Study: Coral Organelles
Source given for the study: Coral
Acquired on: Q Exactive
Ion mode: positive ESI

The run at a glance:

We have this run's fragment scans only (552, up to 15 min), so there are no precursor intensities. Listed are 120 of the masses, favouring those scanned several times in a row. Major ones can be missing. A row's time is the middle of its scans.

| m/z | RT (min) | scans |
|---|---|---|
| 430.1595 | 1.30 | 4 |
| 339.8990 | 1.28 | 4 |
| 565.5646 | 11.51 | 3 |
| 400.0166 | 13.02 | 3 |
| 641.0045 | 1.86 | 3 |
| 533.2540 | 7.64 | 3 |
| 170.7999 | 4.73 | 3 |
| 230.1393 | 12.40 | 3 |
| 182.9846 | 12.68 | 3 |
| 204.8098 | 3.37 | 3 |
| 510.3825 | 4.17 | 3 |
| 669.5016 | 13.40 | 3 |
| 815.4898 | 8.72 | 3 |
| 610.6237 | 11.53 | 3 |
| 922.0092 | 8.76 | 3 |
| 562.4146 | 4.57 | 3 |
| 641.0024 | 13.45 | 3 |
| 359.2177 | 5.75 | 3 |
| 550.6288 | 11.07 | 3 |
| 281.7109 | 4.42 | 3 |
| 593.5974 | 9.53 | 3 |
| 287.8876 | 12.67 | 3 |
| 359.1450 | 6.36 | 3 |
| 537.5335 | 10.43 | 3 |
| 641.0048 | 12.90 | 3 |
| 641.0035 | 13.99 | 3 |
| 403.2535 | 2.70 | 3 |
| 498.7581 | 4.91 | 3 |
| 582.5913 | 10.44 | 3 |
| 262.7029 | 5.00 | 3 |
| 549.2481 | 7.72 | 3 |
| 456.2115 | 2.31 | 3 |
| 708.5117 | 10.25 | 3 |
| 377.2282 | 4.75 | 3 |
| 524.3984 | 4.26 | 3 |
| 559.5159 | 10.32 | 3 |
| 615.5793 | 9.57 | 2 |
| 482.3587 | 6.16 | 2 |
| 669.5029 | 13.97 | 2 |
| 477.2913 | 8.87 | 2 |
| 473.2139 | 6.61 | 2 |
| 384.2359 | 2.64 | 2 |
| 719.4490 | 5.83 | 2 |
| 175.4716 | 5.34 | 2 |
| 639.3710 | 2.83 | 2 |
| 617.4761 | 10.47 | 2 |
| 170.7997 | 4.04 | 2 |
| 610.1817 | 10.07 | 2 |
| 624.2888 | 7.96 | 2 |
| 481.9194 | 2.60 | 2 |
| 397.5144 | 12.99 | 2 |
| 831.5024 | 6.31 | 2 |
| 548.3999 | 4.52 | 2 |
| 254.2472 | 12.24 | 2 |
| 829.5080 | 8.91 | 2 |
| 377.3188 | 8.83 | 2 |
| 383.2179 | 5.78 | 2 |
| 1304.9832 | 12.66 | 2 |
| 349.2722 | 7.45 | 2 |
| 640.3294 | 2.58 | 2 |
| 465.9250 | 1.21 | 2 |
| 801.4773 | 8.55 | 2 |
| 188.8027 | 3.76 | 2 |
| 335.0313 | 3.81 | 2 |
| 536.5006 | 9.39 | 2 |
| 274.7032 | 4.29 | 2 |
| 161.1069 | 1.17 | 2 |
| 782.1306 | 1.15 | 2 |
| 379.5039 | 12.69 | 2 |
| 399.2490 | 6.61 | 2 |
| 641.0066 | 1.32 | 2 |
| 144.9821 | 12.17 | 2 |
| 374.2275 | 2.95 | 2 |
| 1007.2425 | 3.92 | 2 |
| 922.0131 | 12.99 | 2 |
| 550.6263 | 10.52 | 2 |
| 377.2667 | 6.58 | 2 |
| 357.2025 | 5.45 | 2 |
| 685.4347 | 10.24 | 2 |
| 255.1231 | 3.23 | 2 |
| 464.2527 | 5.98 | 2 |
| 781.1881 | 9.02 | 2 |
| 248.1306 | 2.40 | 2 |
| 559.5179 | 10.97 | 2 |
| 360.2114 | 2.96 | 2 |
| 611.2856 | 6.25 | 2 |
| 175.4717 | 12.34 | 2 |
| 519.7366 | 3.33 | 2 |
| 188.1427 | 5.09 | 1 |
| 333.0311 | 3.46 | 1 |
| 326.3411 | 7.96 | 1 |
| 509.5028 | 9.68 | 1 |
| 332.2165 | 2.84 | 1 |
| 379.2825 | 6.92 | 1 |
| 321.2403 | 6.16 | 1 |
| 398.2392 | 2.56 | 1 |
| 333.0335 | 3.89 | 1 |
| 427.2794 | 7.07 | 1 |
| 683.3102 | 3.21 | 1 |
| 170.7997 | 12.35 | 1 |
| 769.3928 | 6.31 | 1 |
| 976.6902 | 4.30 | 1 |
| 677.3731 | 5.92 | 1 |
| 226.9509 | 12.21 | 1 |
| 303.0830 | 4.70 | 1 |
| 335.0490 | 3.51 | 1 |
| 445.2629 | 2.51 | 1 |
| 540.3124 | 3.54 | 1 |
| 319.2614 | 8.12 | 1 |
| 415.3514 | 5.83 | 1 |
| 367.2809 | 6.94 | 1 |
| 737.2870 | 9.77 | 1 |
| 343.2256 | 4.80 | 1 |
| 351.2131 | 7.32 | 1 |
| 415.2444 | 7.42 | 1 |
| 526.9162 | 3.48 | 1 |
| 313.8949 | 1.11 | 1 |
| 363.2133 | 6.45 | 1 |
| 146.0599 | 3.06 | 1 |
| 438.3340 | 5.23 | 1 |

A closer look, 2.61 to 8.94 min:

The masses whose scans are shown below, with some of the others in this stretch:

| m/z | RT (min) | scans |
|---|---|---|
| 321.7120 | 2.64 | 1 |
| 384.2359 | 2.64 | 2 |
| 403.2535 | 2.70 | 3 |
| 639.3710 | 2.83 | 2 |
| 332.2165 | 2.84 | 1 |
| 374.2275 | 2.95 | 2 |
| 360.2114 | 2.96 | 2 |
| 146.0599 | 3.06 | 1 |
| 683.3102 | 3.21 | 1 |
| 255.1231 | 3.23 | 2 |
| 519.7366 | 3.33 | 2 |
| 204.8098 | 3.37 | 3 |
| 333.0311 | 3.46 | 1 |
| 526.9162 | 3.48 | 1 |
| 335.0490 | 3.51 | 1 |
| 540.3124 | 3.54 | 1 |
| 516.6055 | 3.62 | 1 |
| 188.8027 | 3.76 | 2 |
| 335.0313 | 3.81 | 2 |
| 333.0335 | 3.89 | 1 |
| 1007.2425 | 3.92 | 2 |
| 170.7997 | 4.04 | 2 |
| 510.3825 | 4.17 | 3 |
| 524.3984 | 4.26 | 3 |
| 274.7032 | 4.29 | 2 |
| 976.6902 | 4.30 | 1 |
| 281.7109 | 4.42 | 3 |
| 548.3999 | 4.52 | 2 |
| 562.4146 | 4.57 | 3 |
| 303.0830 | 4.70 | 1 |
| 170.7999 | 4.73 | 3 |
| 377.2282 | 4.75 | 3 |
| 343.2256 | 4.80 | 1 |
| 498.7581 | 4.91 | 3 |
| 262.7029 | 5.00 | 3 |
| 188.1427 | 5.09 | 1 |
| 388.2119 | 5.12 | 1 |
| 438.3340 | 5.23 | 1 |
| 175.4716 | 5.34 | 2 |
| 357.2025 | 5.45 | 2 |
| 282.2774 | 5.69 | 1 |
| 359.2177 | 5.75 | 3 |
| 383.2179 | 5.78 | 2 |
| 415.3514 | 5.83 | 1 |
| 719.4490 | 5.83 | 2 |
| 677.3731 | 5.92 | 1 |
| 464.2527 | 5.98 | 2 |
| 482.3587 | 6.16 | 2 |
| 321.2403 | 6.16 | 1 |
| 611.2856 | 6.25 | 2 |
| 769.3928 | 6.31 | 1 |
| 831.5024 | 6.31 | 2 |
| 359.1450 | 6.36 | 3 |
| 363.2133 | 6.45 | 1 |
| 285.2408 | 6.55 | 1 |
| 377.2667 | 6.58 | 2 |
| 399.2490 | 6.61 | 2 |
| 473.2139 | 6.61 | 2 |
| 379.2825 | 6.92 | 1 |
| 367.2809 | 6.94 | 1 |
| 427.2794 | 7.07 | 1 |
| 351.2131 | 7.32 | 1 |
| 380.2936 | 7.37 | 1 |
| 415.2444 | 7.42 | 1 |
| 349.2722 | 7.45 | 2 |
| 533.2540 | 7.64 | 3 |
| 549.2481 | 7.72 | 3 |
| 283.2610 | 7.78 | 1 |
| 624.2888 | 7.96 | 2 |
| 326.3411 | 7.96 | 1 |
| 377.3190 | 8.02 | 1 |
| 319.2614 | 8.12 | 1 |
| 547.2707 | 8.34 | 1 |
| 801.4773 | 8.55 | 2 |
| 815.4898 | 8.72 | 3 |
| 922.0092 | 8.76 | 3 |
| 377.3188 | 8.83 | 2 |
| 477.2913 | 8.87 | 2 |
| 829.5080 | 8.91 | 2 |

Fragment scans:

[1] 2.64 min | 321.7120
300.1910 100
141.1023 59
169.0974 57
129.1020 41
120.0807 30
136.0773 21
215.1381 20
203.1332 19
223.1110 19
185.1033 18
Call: Small ions: 120.0807 C8H10N+. No formula scored well. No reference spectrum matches.

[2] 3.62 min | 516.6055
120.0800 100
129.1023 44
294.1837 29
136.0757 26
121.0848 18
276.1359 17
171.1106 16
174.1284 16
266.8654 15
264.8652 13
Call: Small ions: 174.1284 C12H16N+, 136.0757 C8H10NO+, 129.1023 C6H13N2O+. No formula scored well. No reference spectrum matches.

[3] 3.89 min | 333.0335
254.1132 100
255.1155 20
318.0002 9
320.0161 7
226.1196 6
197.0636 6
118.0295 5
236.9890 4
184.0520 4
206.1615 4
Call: Best ion formula, uncertain: C14H14BrN4O+. A better scan would help confirm this. Some main peaks are unassigned, so the spectrum may be mixed.

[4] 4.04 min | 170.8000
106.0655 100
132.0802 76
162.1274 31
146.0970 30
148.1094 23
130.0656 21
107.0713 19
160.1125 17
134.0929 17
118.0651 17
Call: No formula scored well. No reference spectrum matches.

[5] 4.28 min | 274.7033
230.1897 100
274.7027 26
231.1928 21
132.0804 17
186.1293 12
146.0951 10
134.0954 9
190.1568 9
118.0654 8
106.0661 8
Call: No formula scored well. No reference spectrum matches.

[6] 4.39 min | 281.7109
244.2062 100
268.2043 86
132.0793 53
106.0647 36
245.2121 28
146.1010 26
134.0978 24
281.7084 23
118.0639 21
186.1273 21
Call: No formula scored well. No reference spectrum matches.

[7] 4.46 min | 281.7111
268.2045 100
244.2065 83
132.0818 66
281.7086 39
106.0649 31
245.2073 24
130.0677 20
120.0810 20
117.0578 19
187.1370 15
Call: No formula scored well. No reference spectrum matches.

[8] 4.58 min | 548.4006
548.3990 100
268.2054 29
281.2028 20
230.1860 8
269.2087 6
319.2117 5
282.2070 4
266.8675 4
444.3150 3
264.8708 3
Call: No formula scored well. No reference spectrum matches.

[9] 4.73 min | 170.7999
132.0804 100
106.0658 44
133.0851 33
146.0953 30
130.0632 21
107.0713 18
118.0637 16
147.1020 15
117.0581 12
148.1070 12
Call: No formula scored well. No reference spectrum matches.

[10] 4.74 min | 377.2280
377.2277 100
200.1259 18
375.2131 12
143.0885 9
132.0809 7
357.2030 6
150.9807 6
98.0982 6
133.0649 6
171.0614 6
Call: Small ions: 132.0809 C9H10N+. No formula scored well. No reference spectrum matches.

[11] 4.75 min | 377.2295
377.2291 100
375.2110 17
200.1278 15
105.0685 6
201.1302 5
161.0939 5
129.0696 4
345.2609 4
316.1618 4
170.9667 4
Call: Small ions: 129.0696 C10H9+. No formula scored well. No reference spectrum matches.

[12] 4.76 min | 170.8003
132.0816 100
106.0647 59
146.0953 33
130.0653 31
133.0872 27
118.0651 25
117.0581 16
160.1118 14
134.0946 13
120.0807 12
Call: No formula scored well. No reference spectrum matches.

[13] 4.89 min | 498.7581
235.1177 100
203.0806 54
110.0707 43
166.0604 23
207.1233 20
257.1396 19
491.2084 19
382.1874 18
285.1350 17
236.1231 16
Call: Small ions: 110.0707 C5H8N3+. No formula scored well. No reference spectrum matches.

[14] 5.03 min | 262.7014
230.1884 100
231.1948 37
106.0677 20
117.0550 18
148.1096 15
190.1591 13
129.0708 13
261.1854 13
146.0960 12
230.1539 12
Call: No formula scored well. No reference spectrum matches.

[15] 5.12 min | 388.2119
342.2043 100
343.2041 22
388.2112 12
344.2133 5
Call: Best ion formula, uncertain: C22H30NO5+. A better scan would help confirm this.

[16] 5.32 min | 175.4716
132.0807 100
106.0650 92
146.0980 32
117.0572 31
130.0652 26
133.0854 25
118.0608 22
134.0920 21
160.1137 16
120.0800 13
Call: No formula scored well. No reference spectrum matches.

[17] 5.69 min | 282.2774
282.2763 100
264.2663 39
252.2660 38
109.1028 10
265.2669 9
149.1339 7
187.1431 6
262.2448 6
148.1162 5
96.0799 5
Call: Precursor loses H2O to 264.2663, CH2O to 252.2660. No formula scored well. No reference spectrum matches.

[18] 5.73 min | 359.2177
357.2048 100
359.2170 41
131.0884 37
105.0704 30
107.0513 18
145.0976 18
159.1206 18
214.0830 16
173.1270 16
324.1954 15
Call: Small ions: 145.0976 C6H13N2O2+, 105.0704 C8H9+. No formula scored well. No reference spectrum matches.

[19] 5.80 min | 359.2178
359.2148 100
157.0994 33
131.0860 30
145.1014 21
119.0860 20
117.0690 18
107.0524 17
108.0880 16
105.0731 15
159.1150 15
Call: Small ions: 145.1014 C11H13+, 131.0860 C10H11+, 119.0860 C9H11+. No formula scored well. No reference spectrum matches.

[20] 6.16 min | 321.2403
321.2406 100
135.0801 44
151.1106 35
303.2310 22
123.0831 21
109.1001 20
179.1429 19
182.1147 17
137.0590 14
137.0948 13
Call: Best ion formula, uncertain: C18H34NaO3+. The call may need more than this one scan.

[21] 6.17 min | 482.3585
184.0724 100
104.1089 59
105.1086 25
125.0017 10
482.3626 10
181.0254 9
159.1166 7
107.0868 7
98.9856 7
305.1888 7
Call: Ion formula C24H53NO6P+; adduct and structure open. A better scan would help confirm this.

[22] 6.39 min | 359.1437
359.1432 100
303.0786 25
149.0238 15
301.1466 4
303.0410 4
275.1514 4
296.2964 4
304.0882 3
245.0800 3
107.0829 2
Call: No formula scored well. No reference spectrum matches.

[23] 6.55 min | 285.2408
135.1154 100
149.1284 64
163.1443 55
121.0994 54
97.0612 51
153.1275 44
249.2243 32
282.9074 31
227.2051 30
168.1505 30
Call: Small ions: 153.1275 C10H17O+. No formula scored well. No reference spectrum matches.

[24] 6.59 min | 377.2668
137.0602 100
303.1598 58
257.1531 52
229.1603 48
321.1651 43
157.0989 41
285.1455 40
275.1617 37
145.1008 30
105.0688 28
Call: Best ion formula, uncertain: C21H38NaO4+.
Annotated peaks:
  275.1617 C15H24NaO3+ (C6H14O lost)
  145.1008 C11H13+
  137.0602 C8H9O2+

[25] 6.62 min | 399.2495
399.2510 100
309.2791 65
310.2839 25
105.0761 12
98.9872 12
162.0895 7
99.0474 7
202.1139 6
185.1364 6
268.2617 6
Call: Best ion formula, uncertain: C23H36NaO4+. Another ion of the same compound would help confirm this. Some main peaks are unassigned, so the spectrum may be mixed.

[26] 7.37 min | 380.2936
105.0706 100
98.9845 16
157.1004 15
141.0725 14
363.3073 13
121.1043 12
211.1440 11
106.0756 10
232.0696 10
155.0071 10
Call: Small ions: 105.0706 C8H9+. No formula scored well. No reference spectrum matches.

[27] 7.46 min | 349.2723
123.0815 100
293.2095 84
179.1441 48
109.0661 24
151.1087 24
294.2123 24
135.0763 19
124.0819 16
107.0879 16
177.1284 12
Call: Ion formula C22H37O3+; adduct and structure open. A better scan would help confirm this.

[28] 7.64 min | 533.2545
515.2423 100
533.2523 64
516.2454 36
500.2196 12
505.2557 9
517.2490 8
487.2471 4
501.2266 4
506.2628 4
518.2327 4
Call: Best ion formula, uncertain: C33H33N4O3+.

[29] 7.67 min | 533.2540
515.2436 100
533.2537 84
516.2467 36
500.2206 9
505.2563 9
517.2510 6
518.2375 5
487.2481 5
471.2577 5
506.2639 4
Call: Best ion formula, uncertain: C33H33N4O3+.
Annotated peaks:
  533.2537 C33H33N4O3+ precursor
  515.2436 C33H31N4O2+ (H2O lost)
  487.2481 C32H31N4O+ (CH2O2 lost)

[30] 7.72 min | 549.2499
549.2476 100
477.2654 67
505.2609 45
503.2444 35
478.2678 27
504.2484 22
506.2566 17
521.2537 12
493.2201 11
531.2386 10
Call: Ion C33H33N4O4+, likely [M+H]+ of C33H32N4O4; structure open. Likely class: Tetrapyrroles and derivatives.
Chance of each structure for C33H32N4O4 [M+H]+:
  C=Cc1c(C)c2cc3nc4c5c6nc(cc7[nH]c(cc1[nH]2)c(C)c7CC)C(C)=C6C(=O)OC5(O)C(=O)CCC4C3C: 35%
  C=CC1=C(C)c2cc3[nH]c(c4c5[nH]c(cc6nc(cc1n2)C(C)=C6CC)c(C)c5C(=O)OC4=O)C(CCC=O)C3C (in silico): 4%
  not listed: 61%
Annotated peaks:
  549.2476 C33H33N4O4+ precursor
  531.2386 C33H31N4O3+ (H2O lost)
  521.2537 C32H33N4O3+ (CO lost)
  505.2609 C32H33N4O2+ (CO2 lost)
  503.2444 C32H31N4O2+ (CH2O2 lost)
  477.2654 C31H33N4O+ (C2O3 lost)

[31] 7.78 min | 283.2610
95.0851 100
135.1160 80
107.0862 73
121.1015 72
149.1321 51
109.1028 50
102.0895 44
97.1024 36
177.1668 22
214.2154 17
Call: Small ions: 95.0851 C7H11+. No formula scored well. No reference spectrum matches.

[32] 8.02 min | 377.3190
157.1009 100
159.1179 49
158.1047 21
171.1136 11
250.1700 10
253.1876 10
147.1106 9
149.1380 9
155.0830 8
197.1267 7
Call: Best ion formula, uncertain: C28H41+. A better scan would help confirm this.
Annotated peaks:
  159.1179 C12H15+
  157.1009 C12H13+

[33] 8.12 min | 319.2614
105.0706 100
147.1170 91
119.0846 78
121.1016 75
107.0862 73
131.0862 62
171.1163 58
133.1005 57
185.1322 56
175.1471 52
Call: Small ions: 147.1170 C11H15+, 107.0862 C8H11+, 105.0706 C8H9+. No formula scored well. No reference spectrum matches.

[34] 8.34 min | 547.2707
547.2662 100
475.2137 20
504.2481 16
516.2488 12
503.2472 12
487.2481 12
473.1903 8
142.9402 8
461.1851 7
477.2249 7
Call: Precursor loses C2H4O2 to 487.2481. No formula scored well. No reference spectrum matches.

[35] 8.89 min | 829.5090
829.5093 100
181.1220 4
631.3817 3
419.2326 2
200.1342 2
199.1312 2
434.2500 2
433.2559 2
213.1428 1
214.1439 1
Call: Best ion formula, uncertain: C45H74NaO12+.

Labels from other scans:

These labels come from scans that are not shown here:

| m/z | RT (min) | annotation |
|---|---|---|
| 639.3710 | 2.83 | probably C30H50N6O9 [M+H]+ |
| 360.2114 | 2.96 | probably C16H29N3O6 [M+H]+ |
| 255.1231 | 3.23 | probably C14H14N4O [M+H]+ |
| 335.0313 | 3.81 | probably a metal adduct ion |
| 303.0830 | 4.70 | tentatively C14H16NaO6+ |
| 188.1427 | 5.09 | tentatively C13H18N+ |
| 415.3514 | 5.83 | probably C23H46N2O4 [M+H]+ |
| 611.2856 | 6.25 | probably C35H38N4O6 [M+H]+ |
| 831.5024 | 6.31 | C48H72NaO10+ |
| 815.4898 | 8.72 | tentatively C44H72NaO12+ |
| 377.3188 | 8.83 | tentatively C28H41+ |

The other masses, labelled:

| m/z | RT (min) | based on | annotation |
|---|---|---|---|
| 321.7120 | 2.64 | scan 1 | unlabelled |
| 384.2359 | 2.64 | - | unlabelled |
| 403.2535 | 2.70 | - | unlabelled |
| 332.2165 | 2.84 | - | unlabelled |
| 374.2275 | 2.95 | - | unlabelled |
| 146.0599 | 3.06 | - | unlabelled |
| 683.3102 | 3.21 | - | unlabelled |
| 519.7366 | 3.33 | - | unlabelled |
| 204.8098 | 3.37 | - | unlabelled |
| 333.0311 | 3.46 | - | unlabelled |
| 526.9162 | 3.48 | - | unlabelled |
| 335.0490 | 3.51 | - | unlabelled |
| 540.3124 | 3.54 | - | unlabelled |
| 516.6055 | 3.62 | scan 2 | unlabelled |
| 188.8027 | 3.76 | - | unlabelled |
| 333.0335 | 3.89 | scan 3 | tentatively C14H14BrN4O+ (the spectrum may be mixed) |
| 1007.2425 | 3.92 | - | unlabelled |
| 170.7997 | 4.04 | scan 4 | unlabelled |
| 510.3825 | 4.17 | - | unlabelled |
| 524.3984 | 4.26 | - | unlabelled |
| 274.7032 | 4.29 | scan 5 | unlabelled |
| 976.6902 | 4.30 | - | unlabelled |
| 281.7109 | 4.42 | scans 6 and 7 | unlabelled |
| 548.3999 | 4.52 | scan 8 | unlabelled |
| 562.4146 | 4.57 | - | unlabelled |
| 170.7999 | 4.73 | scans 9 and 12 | unlabelled |
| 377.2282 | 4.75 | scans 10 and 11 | unlabelled |
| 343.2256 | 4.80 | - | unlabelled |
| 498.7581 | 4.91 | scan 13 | unlabelled |
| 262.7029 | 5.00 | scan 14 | unlabelled |
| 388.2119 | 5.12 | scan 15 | tentatively C22H30NO5+ |
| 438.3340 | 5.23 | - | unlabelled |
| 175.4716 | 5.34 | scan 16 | unlabelled |
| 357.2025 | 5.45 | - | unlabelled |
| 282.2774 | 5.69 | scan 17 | unlabelled |
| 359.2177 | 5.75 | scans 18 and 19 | unlabelled |
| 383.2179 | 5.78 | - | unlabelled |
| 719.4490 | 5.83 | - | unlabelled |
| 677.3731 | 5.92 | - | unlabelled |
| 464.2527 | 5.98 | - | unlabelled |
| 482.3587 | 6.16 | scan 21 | probably C24H53NO6P+ |
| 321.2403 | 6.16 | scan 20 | tentatively C18H34NaO3+ |
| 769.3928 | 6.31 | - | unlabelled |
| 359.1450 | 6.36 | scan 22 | unlabelled |
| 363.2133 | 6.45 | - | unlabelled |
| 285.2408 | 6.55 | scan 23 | unlabelled |
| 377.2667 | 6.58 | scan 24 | tentatively C21H38NaO4+ |
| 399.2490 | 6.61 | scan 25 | tentatively C23H36NaO4+ (the spectrum may be mixed) |
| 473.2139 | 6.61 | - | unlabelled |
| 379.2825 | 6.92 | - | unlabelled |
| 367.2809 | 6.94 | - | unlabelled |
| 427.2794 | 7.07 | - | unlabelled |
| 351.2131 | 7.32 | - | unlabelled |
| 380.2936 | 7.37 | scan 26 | unlabelled |
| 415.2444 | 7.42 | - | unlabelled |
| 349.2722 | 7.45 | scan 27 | probably C22H37O3+ |
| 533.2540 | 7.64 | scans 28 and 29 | tentatively C33H33N4O3+ |
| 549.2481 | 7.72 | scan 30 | probably C33H32N4O4 [M+H]+ |
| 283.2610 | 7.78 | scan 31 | unlabelled |
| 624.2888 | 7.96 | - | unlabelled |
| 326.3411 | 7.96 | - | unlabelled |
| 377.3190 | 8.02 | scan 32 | tentatively C28H41+ |
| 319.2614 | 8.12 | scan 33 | unlabelled |
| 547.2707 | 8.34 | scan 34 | unlabelled |
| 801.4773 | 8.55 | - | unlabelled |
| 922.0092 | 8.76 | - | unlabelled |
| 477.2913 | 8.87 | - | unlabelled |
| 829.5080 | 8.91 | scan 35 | tentatively C45H74NaO12+ |